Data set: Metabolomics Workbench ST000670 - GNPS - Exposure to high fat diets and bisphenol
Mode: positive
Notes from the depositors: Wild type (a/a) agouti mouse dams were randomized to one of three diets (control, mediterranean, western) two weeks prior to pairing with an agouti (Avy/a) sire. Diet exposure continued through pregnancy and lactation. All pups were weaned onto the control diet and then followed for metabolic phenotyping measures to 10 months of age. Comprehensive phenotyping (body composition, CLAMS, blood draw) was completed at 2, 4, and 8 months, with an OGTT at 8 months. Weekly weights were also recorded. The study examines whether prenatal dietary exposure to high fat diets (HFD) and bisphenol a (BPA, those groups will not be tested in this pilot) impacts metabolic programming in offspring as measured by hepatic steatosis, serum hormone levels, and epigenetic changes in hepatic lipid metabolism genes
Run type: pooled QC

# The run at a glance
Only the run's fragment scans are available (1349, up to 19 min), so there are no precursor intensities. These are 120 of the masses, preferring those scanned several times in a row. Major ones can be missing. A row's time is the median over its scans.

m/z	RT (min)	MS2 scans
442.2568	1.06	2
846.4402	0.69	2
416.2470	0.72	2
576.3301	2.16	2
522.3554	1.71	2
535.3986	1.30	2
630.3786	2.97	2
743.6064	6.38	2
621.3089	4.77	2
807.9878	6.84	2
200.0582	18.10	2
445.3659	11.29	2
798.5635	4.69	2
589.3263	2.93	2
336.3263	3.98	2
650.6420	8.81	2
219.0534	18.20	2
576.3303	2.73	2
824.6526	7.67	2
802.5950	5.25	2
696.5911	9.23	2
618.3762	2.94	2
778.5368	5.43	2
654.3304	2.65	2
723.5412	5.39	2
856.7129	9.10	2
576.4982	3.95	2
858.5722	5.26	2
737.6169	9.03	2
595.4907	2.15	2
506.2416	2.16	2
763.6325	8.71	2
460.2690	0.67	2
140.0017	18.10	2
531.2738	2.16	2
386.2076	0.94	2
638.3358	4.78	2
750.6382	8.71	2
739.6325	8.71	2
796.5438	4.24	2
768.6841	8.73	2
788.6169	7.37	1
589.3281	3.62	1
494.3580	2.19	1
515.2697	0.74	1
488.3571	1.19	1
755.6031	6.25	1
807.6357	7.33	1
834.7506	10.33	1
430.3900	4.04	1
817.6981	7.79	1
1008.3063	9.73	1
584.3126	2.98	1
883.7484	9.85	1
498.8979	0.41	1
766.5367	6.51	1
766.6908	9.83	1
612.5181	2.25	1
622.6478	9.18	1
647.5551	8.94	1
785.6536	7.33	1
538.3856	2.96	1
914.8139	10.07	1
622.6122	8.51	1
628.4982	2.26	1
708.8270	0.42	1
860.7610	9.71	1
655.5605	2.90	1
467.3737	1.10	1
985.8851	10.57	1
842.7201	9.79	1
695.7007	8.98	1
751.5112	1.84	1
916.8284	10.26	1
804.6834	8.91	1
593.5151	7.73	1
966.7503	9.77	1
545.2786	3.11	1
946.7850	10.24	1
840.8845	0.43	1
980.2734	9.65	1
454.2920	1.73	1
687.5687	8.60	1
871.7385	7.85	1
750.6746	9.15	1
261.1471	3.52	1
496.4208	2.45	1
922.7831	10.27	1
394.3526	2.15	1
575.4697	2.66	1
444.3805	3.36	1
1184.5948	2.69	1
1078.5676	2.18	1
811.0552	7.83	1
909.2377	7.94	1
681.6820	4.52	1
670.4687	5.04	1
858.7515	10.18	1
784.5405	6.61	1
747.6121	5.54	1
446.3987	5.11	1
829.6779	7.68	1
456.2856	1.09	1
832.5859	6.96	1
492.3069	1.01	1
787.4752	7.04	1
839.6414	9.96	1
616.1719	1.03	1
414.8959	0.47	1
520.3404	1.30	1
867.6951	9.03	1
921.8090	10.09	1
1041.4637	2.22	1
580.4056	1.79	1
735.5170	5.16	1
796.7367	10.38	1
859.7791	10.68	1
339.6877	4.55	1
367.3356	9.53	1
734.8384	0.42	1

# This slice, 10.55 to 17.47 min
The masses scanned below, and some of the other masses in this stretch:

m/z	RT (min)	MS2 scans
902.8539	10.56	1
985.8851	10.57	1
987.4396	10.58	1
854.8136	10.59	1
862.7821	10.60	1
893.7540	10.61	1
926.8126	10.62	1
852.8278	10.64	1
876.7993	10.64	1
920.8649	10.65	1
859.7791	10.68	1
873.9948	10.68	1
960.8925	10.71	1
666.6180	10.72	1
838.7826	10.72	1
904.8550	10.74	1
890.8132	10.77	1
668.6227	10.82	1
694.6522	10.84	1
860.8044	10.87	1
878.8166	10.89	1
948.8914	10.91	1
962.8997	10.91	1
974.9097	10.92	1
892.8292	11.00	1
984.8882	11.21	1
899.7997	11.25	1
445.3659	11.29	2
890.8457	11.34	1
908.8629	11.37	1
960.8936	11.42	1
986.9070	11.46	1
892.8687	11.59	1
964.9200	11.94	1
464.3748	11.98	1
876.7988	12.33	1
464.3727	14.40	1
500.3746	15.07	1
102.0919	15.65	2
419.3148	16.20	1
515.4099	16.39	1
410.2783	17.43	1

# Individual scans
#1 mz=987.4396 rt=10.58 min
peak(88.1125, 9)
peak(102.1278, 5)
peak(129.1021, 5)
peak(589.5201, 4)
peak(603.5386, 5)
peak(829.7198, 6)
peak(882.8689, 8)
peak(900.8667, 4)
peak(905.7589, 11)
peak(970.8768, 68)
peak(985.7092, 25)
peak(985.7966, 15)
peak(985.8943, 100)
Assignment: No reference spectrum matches. No confident formula. Small ions: 102.1278 C6H16N+, 88.1125 C5H14N+.

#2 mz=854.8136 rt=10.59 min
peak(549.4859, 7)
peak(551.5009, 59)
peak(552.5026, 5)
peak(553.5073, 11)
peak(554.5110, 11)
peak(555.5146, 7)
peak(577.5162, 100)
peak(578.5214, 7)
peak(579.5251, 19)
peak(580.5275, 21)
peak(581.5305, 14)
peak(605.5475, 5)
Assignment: Tentative composition C53H108NO6+. Much of the strong signal is not assigned to this ion.

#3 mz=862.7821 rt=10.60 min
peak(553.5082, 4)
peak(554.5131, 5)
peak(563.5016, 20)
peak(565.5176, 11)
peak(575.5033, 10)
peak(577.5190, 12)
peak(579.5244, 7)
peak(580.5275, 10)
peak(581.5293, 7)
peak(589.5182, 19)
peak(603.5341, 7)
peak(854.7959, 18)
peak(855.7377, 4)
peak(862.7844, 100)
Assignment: Ion formula C54H104NO6+; adduct and structure open. Likely class: Glycerolipids.
Peaks: 862.7844 C54H104NO6+ precursor; 603.5341 C39H71O4+; 589.5182 C38H69O4+; 580.5275 C36H70NO4+; 577.5190 C37H69O4+; 575.5033 C37H67O4+; 565.5176 C36H69O4+; 563.5016 C36H67O4+; 554.5131 C34H68NO4+

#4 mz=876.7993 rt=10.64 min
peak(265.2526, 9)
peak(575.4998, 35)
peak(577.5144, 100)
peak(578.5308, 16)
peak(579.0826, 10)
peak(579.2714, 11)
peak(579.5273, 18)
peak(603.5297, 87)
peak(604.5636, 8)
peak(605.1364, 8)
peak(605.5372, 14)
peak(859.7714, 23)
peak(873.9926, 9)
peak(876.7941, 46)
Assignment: Level 3: TG 52:2 | C55H102O6 | [M+NH4]+.
Peaks: 876.7941 C55H106NO6+ precursor; 859.7714 C55H103O6+ loss of NH3; 605.5372 C38H71NO4+•; 604.5636 C39H74NO3+; 575.4998 C37H67O4+; 265.2526 C18H33O+

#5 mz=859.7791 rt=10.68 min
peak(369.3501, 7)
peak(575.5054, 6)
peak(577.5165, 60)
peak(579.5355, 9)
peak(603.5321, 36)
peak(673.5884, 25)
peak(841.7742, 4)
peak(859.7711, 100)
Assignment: Elutes with scan 4, and the two masses fit one molecule, C55H102O6, as [M+NH4]+ there and [M+H]+ here. That would make the ion C55H103O6+.
Peaks: 859.7711 C55H103O6+ precursor; 603.5321 C39H71O4+; 579.5355 C37H71O4+; 577.5165 C37H69O4+; 575.5054 C37H67O4+; 369.3501 C27H45+

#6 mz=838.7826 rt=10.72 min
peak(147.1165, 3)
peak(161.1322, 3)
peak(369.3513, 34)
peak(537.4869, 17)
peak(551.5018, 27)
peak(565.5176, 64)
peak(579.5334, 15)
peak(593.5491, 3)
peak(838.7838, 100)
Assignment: Level 3: TG 49:0 | C52H100O6 | [M+NH4]+.
Peaks: 838.7838 C52H104NO6+ precursor; 593.5491 C38H73O4+; 579.5334 C37H71O4+; 565.5176 C36H69O4+; 551.5018 C35H67O4+; 537.4869 C34H65O4+; 369.3513 C27H45+; 161.1322 C12H17+; 147.1165 C11H15+

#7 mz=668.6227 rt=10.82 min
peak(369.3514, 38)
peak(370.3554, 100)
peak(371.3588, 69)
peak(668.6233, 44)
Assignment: Tentative composition C41H82NO5+. The call may need more than this one scan.

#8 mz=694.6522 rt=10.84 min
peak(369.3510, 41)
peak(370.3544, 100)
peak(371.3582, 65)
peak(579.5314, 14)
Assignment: Tentative composition C47H84NO2+. This scan alone may not settle the call.

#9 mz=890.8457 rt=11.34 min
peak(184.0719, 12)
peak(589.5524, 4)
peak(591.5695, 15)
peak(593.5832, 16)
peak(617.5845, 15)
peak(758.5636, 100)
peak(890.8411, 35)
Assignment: Ion formula C57H112NO5+; adduct and structure open. This scan alone may not settle the call. Much of the strong signal is not assigned to this ion.

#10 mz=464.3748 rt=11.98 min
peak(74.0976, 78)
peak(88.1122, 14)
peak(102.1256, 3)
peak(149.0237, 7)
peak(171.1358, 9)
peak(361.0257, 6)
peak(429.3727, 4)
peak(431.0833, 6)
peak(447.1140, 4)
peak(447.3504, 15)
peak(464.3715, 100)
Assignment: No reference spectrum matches. Formula candidates: C28H50NO4+, score 0.42. Precursor loses NH3 to 447.3504. Small ions: 88.1122 C5H14N+, 74.0976 C4H12N+.

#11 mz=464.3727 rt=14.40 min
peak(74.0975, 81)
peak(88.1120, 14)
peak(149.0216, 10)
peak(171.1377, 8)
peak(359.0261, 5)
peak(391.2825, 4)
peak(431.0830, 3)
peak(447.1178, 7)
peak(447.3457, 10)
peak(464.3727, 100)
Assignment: Tentative composition C28H50NO4+.
Peaks: 464.3727 C28H50NO4+ precursor; 447.3457 C28H47O4+ loss of NH3; 391.2825 C24H39O4+ loss of C4H11N; 171.1377 C10H19O2+; 88.1120 C5H14N+; 74.0975 C4H12N+

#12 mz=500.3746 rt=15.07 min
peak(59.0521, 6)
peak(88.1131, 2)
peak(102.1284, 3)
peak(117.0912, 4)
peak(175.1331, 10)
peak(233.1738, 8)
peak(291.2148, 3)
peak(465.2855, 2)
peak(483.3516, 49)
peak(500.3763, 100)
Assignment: [M+NH4]+ of C24H50O9; a weak lead is PPG (8), CC(O)COC(C)COC(C)COC(C)COC(C)COC(C)COC(C)COC(C)CO or something close to it. Likely class: Organooxygen compounds.
Peaks: 500.3763 C24H54NO9+ precursor; 483.3516 C24H51O9+ loss of NH3; 233.1738 C12H25O4+; 175.1331 C9H19O3+; 117.0912 C6H13O2+
Ranked candidates for C24H50O9 [M+NH4]+: PPG (8), CC(O)COC(C)COC(C)COC(C)COC(C)COC(C)COC(C)COC(C)CO (10%); CC(O)COC(C)COC(C)COC(C)COCC(C)OCC(C)OCC(C)OCC(C)O (7%); OCCCOCCCOCCCOCCCOCCCOCCCOCCCOCCCO (6%); something else (77%)

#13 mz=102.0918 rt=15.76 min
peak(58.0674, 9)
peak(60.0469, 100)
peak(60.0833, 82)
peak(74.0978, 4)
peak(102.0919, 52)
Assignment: Tentative composition C5H12NO+.

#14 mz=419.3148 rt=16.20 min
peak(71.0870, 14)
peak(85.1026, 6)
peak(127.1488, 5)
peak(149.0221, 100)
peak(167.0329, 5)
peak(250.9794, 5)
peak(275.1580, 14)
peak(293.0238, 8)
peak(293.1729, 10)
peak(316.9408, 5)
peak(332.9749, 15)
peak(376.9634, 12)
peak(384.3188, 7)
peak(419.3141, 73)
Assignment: Tentative composition C26H43O4+. The call may need more than this one scan.

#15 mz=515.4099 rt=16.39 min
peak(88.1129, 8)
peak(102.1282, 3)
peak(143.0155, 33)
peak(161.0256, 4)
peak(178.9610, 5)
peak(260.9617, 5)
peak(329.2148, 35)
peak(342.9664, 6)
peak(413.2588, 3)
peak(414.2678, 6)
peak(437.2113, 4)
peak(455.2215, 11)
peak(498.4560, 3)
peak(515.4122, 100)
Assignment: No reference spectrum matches. No confident formula. Small ions: 102.1282 C6H16N+, 88.1129 C5H14N+.

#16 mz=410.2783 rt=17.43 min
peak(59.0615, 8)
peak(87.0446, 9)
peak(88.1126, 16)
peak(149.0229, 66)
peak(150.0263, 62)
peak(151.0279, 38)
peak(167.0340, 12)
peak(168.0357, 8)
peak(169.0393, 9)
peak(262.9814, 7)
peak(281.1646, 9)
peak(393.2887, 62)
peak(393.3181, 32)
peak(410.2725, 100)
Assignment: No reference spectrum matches. No confident formula. Small ions: 88.1126 C5H14N+, 87.0446 C4H7O2+, 59.0615 C2H7N2+.

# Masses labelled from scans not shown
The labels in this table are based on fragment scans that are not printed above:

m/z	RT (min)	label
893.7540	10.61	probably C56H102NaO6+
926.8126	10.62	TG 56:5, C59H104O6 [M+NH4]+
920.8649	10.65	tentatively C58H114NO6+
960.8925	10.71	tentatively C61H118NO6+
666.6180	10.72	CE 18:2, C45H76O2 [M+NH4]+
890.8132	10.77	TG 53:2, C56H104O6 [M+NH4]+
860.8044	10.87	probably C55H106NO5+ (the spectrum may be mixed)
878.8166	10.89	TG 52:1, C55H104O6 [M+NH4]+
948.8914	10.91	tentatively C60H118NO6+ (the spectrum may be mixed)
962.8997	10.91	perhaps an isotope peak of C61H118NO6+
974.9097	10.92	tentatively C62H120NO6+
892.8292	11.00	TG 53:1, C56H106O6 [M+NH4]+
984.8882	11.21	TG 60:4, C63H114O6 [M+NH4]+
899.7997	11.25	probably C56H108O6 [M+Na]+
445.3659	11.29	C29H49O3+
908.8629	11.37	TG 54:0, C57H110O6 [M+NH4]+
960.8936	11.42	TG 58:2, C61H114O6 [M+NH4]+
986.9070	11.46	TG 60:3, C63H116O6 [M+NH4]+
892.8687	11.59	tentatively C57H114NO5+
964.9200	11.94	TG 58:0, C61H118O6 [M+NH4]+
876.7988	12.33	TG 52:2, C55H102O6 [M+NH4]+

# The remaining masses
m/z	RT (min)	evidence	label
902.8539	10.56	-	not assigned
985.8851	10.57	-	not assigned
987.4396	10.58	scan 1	not assigned
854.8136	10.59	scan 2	tentatively C53H108NO6+ (the spectrum may be mixed)
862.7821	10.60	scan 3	C54H104NO6+
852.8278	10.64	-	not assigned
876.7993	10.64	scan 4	TG 52:2, C55H102O6 [M+NH4]+
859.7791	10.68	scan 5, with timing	probably [M+H]+ of the molecule that gives 876.7993 (TG 52:2)
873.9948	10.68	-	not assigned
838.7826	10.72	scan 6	TG 49:0, C52H100O6 [M+NH4]+
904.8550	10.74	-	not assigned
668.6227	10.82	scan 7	tentatively C41H82NO5+
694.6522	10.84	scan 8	tentatively C47H84NO2+
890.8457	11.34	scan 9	probably C57H112NO5+ (the spectrum may be mixed)
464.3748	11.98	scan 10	not assigned
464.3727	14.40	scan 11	tentatively C28H50NO4+
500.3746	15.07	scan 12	tentatively PPG (8) or an isomer, C24H50O9 [M+NH4]+, usually a lab contaminant
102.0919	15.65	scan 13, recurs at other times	tentatively C5H12NO+ (perhaps background, or a peak's tail)
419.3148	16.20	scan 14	tentatively C26H43O4+
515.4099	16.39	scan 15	not assigned
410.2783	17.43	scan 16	not assigned

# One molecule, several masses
- At 10.64 min, 2 masses probably come from one molecule, TG 52:2 (C55H102O6): 876.7993 [M+NH4]+ and 859.7791 [M+H]+.